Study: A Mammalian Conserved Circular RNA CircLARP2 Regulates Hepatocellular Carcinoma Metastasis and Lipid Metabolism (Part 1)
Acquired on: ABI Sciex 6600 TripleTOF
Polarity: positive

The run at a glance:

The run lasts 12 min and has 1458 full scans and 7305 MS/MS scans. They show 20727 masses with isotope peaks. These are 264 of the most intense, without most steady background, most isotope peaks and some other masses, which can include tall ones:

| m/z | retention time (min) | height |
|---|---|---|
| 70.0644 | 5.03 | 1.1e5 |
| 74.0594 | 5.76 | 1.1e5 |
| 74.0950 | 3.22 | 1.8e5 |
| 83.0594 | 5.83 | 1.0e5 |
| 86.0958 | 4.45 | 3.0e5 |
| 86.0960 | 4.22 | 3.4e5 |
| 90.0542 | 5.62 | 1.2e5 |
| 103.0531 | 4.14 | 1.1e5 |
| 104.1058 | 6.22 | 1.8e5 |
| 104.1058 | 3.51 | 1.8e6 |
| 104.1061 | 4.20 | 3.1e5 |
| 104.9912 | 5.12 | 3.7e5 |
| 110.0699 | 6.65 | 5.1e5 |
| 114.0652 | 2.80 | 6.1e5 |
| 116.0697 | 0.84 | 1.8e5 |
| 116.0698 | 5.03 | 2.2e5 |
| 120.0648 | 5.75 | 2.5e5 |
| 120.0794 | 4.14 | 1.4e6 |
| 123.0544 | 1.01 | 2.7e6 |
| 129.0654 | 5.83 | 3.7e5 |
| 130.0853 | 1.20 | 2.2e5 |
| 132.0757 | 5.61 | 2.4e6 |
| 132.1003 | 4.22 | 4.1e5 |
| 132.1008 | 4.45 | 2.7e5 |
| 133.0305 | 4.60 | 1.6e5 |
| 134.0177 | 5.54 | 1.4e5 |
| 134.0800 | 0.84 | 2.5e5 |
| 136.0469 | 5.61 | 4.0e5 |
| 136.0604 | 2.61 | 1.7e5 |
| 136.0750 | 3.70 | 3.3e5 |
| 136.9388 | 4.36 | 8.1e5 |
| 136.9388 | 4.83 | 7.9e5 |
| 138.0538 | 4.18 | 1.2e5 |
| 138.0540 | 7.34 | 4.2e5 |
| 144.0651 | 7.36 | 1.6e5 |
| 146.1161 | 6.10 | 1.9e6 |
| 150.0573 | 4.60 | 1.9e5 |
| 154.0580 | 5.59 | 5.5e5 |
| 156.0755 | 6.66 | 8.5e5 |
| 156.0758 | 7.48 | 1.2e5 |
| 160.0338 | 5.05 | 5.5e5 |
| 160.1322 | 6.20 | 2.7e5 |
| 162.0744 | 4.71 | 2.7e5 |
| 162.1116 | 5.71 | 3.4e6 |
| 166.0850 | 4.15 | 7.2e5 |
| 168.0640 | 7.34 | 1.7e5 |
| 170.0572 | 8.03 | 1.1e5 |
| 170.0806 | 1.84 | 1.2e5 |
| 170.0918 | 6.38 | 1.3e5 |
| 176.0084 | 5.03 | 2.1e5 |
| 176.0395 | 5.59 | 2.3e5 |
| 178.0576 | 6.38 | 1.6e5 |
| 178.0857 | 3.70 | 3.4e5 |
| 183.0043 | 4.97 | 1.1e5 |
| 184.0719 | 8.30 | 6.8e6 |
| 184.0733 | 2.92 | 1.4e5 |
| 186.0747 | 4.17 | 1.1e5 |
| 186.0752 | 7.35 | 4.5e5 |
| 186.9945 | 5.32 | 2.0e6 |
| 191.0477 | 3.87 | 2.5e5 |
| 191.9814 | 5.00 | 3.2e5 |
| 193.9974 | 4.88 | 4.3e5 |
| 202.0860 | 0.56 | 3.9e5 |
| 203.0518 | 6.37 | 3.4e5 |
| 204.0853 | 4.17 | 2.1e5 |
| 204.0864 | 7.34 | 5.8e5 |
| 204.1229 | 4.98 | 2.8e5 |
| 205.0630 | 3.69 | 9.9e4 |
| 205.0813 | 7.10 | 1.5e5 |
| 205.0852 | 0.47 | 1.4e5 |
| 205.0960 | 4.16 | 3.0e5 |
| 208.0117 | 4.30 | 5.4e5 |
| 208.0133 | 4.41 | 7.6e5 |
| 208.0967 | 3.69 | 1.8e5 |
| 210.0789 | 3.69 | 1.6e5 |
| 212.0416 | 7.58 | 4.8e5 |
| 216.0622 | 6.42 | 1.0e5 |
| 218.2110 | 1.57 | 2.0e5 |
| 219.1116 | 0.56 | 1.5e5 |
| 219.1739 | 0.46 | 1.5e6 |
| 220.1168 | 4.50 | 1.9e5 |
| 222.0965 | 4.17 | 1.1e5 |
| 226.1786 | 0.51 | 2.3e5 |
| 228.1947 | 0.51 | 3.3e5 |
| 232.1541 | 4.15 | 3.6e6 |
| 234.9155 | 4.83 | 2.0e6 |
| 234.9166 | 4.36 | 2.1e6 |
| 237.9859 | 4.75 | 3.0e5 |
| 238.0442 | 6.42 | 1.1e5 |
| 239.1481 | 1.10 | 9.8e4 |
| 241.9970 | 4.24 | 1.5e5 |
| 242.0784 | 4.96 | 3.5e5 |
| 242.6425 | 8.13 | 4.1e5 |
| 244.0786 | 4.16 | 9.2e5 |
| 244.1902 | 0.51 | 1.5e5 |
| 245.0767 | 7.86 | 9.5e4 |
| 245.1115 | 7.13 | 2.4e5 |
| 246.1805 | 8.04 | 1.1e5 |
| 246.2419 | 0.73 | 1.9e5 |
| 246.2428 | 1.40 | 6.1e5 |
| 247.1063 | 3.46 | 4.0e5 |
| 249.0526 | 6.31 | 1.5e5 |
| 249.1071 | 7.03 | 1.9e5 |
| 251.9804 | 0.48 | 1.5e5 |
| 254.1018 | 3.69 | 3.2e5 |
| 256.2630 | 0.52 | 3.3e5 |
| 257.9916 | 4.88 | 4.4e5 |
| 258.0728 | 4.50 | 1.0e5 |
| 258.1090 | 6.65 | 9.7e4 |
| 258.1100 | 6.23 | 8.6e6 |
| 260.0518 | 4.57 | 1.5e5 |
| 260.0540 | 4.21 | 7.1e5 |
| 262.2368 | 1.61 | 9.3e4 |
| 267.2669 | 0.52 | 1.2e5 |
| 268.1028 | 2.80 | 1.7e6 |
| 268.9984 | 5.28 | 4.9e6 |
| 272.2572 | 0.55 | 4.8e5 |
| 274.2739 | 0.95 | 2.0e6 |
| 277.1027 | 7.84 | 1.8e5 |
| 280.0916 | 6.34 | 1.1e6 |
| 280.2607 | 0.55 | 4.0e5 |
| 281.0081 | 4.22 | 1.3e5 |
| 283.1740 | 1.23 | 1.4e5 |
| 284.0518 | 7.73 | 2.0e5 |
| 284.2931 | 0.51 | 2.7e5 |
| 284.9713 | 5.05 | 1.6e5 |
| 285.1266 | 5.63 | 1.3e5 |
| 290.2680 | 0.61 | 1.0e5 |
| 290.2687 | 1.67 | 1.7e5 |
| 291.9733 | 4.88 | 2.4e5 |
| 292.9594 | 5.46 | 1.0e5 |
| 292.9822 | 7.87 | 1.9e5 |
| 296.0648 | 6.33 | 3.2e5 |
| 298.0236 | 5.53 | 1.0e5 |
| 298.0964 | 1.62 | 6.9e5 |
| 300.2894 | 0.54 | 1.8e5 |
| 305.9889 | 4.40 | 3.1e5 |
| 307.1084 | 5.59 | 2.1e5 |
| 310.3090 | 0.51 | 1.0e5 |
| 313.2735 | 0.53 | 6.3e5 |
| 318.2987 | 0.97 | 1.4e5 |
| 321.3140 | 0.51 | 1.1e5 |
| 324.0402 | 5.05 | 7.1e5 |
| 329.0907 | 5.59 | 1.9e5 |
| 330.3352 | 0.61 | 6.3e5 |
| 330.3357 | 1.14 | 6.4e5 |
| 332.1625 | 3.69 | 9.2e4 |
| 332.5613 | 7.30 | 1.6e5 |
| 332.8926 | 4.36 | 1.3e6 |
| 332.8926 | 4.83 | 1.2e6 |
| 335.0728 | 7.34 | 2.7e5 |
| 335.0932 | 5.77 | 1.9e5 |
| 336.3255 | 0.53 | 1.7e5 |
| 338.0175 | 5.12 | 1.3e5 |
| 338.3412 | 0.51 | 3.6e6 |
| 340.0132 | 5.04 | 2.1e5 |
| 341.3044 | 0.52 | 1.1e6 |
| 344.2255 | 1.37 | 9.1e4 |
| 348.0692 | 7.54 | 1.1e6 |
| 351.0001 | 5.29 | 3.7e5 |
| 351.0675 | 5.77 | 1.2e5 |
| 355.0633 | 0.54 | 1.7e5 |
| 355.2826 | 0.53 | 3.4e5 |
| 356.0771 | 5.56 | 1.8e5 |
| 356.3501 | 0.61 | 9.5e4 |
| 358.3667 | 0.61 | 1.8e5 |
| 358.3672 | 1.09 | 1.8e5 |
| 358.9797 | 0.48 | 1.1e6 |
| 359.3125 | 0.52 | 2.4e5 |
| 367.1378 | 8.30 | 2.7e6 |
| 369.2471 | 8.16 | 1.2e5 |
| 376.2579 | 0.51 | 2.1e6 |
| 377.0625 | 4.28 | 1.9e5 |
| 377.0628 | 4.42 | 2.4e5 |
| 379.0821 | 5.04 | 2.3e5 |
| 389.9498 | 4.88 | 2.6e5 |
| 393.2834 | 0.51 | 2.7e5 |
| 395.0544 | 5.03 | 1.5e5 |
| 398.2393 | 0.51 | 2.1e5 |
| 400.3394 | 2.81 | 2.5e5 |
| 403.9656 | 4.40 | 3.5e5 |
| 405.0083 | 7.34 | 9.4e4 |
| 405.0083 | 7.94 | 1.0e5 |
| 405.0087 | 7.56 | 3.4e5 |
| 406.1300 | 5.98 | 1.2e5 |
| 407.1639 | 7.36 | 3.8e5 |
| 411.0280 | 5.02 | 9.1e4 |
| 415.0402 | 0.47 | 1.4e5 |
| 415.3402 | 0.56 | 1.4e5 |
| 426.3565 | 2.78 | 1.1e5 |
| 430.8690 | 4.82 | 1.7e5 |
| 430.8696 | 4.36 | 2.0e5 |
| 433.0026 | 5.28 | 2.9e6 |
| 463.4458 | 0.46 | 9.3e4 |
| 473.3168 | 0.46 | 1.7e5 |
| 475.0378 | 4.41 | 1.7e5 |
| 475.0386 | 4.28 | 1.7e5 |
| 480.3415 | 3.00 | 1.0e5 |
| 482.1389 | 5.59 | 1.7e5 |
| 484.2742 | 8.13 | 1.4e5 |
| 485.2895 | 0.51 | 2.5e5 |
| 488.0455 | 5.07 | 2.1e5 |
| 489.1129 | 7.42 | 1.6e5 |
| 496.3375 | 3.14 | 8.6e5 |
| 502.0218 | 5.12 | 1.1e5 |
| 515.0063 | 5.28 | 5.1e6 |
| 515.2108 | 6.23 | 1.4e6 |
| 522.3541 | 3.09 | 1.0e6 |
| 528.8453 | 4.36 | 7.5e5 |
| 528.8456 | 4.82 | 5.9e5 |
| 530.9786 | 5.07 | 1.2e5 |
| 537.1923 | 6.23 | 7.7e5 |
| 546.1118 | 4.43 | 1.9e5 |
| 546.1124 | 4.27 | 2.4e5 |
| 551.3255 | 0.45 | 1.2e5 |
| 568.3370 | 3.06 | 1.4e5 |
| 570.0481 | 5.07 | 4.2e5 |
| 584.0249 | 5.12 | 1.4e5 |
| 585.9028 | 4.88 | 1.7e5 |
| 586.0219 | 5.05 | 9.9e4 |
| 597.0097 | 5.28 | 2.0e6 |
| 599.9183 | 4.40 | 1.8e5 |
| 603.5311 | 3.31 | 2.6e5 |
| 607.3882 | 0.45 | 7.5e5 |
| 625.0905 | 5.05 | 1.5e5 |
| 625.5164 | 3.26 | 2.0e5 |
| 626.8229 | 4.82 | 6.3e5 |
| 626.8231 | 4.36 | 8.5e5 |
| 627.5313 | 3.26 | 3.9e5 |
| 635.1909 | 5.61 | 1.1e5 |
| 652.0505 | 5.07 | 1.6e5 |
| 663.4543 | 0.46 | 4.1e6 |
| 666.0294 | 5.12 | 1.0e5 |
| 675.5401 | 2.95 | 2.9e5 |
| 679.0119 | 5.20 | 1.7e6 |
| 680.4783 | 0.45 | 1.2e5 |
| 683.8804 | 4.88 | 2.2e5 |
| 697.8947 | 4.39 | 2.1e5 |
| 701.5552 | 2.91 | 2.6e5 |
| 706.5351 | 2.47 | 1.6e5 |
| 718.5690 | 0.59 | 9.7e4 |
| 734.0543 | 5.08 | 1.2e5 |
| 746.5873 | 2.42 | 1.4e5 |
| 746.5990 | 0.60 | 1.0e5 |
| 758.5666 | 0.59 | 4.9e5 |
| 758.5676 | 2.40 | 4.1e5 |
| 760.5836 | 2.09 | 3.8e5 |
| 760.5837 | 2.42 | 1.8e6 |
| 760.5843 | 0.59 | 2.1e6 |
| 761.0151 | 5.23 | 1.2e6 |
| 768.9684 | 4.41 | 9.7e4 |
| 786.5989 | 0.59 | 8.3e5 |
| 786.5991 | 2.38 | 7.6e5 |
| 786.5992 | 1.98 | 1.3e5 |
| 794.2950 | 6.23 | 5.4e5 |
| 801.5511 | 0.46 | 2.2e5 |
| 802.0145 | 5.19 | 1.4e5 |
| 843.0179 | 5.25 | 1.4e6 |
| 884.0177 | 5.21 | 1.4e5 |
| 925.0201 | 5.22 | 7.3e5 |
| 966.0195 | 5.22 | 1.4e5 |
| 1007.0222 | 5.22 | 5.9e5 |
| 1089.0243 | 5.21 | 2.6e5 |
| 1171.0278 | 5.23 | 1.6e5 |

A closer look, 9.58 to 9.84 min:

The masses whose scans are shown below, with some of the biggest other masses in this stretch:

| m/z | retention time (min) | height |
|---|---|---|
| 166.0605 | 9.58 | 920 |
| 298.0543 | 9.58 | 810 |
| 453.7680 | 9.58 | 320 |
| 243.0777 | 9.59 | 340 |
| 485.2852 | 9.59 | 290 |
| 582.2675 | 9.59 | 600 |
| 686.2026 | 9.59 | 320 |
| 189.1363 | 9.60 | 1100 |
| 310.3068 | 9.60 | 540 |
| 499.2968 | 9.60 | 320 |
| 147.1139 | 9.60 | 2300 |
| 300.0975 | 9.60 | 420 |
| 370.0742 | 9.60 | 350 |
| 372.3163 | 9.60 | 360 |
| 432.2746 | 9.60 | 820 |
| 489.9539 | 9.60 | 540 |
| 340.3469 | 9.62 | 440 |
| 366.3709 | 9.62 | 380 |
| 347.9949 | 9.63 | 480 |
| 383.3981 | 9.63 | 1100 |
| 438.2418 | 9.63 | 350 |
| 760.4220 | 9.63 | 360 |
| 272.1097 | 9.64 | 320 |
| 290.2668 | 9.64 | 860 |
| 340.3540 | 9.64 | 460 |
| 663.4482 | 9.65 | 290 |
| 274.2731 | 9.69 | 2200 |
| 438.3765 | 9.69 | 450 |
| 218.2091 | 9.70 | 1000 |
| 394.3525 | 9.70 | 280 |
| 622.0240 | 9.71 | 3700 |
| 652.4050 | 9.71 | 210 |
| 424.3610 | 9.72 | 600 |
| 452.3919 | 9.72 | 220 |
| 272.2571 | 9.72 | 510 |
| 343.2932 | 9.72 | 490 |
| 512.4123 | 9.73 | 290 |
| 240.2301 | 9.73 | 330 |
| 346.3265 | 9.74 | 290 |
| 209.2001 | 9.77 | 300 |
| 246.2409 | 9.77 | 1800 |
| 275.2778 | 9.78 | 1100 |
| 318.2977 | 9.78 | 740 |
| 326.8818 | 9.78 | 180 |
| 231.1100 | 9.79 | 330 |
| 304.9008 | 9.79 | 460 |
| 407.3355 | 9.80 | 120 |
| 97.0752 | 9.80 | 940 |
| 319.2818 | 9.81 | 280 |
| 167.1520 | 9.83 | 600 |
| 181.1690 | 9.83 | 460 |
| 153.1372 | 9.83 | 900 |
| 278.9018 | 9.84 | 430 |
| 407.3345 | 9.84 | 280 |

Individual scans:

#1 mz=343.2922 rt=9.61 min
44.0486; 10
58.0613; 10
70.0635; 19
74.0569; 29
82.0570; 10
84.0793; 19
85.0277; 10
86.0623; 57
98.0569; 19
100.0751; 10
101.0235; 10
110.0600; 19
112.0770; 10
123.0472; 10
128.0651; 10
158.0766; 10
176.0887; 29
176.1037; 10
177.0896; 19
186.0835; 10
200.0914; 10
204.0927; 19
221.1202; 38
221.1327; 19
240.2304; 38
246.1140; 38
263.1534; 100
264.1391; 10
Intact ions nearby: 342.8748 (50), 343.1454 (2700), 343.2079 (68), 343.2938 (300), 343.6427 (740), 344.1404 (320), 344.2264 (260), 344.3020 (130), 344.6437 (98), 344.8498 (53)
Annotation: Fragments with one fitting formula: 101.0235 C4H5O3+, 84.0793 C5H10N+, 70.0635 C4H8N+, 44.0486 C2H6N+. No formula scored well. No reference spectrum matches. The spectrum may be mixed.

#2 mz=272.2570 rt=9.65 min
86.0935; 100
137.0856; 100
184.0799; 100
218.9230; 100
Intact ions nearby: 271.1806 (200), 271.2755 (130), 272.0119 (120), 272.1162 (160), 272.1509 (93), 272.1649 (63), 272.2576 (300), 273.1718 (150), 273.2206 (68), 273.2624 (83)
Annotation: Ion formula C16H34NO2+; adduct and structure open. A better scan would help confirm this. Much of the strong signal is not assigned to this ion. The spectrum may be mixed.

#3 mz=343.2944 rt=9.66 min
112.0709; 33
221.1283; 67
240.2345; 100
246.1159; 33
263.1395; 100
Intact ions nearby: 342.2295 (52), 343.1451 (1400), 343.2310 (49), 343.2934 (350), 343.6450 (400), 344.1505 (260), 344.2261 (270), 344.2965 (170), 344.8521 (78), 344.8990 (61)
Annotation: Ion formula C22H40NaO+; adduct and structure open. Another ion of the same compound would help confirm this. Much of the strong signal is not assigned to this ion. The spectrum may be mixed.

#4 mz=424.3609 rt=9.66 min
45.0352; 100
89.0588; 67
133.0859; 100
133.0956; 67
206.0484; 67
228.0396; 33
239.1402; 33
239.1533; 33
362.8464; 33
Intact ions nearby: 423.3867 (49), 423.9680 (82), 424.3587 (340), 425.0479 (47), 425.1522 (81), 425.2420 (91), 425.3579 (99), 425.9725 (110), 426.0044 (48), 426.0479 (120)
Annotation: Best ion formula, uncertain: C22H50NO6+. A better scan would help confirm this. The spectrum may be mixed.

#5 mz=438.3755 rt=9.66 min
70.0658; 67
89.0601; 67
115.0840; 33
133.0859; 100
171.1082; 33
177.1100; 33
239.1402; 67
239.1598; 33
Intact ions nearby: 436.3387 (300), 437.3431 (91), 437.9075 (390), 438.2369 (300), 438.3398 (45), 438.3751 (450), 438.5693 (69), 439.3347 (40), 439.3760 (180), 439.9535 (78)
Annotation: Ion formula C23H52NO6+; adduct and structure open. Estimated probability 0.95. Class: Organooxygen compounds. A better scan would help confirm this. The spectrum may be mixed.

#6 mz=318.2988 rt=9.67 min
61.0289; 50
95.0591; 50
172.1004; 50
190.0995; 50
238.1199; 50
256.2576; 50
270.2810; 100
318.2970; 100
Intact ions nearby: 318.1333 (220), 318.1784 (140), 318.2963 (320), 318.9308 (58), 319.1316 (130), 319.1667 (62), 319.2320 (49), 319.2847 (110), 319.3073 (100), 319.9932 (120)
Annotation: Best ion formula, uncertain: C18H40NO3+. Another ion of the same compound would help confirm this. The spectrum may be mixed.

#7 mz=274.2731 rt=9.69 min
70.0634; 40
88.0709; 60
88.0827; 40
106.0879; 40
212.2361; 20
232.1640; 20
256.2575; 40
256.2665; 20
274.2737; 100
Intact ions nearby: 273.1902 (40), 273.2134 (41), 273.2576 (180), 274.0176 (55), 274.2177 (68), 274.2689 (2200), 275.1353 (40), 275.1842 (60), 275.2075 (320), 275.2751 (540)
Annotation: Ion C16H36NO2+, likely [M+H]+ of C16H35NO2; structure open. Much of the strong signal is not assigned to this ion.

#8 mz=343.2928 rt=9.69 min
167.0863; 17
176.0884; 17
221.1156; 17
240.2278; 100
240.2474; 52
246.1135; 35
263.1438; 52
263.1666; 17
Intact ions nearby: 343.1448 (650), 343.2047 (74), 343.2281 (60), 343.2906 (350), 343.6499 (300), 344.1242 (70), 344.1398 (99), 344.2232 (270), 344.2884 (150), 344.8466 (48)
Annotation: Best ion formula, uncertain: C19H39N2O3+. Much of the strong signal is not assigned to this ion. The spectrum may be mixed.

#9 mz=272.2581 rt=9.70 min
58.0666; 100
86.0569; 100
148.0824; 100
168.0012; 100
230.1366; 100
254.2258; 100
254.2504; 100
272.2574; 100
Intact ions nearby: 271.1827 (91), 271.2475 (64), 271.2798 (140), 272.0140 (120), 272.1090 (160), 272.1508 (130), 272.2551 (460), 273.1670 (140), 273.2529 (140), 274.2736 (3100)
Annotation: Best ion formula, uncertain: C16H34NO2+.

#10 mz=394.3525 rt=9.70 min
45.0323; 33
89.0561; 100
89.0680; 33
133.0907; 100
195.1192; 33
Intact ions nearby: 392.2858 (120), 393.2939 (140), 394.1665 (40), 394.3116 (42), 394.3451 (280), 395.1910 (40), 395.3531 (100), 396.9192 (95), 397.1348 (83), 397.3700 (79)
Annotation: Ion formula C21H48NO5+; adduct and structure open. A better scan would help confirm this. Much of the strong signal is not assigned to this ion.

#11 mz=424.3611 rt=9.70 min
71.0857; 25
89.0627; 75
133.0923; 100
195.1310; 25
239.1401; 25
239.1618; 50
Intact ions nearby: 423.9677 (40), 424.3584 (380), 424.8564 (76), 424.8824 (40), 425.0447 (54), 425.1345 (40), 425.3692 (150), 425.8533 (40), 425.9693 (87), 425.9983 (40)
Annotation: Best ion formula, uncertain: C22H50NO6+. A better scan would help confirm this. Much of the strong signal is not assigned to this ion. The spectrum may be mixed.

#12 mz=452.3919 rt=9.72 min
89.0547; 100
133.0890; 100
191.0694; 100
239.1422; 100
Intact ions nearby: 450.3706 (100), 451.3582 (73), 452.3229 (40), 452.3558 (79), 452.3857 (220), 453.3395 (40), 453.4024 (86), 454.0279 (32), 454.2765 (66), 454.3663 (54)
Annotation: Best ion formula, uncertain: C24H54NO6+.

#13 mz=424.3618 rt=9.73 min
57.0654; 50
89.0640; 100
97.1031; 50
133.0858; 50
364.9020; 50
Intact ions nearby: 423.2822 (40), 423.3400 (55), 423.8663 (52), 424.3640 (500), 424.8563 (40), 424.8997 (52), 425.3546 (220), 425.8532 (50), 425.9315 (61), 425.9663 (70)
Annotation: Best ion formula, uncertain: C22H50NO6+. Much of the strong signal is not assigned to this ion. The spectrum may be mixed.

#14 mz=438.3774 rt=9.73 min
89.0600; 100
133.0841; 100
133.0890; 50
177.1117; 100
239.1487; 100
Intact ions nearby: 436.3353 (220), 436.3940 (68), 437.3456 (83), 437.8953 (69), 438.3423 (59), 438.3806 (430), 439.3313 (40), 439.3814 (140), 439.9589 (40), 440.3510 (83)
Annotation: Ion formula C23H52NO6+; adduct and structure open. Estimated probability 0.97. Class: Organooxygen compounds.
Peak assignments:
  239.1487 C10H23O6+ loss of C13H29N

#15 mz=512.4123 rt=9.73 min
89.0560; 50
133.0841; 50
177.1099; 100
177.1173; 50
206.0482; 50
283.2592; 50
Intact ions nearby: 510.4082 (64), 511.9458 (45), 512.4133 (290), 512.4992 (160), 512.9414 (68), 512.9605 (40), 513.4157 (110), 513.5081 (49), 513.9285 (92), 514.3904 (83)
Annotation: Best ion formula, uncertain: C26H58NO8+. Much of the strong signal is not assigned to this ion. The spectrum may be mixed.

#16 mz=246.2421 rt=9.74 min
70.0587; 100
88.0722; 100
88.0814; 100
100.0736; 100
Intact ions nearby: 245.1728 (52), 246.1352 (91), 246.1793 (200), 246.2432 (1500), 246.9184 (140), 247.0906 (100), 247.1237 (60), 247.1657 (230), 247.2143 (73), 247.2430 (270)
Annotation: Best ion formula, uncertain: C14H32NO2+.

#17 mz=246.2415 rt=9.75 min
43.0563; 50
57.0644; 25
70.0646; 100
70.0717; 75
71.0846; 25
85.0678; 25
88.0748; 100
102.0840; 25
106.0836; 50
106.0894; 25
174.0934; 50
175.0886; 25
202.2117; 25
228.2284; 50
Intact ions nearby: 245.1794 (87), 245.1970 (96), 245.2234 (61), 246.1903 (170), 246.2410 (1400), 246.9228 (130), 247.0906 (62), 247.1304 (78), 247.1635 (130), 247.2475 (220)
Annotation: Ion formula C14H32NO2+; adduct and structure open.

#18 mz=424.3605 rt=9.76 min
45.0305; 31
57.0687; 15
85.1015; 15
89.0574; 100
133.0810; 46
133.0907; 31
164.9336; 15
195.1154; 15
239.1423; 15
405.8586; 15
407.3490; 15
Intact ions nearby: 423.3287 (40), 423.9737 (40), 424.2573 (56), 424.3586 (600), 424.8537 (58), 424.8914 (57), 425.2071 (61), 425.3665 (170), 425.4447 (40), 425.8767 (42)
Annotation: Best ion formula, uncertain: C22H50NO6+. A better scan would help confirm this. Much of the strong signal is not assigned to this ion.

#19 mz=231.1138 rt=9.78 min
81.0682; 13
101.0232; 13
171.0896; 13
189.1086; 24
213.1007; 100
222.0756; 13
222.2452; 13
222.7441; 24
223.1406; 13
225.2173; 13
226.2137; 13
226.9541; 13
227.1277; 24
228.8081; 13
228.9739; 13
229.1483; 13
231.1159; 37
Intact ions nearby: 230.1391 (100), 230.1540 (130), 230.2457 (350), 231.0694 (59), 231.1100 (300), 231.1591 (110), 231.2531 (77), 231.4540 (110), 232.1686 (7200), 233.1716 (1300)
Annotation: Tentative formulas, best first: C13H15N2O2+ 0.26. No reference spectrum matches.

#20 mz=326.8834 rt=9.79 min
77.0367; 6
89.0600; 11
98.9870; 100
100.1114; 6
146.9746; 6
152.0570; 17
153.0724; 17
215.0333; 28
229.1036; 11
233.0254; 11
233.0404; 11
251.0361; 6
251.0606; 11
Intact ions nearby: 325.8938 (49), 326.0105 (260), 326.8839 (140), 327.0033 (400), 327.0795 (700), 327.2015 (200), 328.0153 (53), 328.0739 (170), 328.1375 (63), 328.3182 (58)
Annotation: Fragments with one fitting formula: 100.1114 C6H14N+, 89.0600 C4H9O2+. No formula scored well. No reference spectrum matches. The spectrum may be mixed.

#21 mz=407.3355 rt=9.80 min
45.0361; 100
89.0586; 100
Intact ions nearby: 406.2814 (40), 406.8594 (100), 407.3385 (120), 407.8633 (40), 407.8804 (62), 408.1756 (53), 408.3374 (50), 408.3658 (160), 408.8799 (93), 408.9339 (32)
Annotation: Best ion formula, uncertain: C22H47O6+. Another ion of the same compound would help confirm this. Estimated probability 0.68. The spectrum may be mixed.

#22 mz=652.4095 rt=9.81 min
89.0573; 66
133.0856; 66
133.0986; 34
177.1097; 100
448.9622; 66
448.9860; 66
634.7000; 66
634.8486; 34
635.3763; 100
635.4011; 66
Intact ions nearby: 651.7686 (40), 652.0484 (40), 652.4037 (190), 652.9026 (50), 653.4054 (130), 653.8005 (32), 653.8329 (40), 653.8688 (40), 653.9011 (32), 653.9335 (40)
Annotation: Best ion formula, uncertain: C28H62NO15+. Much of the strong signal is not assigned to this ion. The spectrum may be mixed.

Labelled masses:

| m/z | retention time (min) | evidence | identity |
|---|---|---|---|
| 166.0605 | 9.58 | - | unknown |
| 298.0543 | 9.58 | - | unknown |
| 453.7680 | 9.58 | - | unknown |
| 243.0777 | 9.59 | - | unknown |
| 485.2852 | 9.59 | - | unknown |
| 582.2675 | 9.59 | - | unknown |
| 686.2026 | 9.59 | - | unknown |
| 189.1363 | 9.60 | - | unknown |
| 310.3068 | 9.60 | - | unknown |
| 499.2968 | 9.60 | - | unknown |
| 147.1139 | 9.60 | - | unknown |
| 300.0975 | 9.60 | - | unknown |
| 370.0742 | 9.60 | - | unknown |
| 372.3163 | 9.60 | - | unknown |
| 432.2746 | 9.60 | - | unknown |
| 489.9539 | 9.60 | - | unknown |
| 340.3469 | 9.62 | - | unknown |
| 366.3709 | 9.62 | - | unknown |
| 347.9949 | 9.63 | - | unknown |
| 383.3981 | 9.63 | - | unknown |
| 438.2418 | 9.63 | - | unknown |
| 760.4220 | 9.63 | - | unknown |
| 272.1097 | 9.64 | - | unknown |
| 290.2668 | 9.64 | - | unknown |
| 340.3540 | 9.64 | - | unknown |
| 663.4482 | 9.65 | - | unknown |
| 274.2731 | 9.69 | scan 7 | probably C16H35NO2 [M+H]+ (the spectrum may be mixed) |
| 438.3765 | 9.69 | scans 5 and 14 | probably C23H52NO6+ (the spectrum may be mixed) |
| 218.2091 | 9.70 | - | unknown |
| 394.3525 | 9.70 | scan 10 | probably C21H48NO5+ (the spectrum may be mixed) |
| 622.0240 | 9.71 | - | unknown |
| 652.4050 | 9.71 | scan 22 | tentatively C28H62NO15+ (the spectrum may be mixed) |
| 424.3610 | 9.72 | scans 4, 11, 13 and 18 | tentatively C22H50NO6+ (the spectrum may be mixed) |
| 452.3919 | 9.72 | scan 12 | tentatively C24H54NO6+ |
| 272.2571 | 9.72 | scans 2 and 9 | probably C16H34NO2+ (the spectrum may be mixed) |
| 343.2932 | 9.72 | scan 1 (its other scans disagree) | unknown |
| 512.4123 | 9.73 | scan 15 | tentatively C26H58NO8+ (the spectrum may be mixed) |
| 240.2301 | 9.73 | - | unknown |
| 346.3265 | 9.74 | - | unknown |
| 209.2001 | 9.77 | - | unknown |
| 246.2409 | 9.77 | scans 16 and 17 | tentatively C14H32NO2+ |
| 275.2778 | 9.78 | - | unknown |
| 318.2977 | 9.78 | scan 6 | tentatively C18H40NO3+ (the spectrum may be mixed) |
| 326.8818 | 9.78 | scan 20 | unknown |
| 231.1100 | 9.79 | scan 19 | unknown |
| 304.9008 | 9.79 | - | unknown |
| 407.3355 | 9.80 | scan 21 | tentatively C22H47O6+ (the spectrum may be mixed) |
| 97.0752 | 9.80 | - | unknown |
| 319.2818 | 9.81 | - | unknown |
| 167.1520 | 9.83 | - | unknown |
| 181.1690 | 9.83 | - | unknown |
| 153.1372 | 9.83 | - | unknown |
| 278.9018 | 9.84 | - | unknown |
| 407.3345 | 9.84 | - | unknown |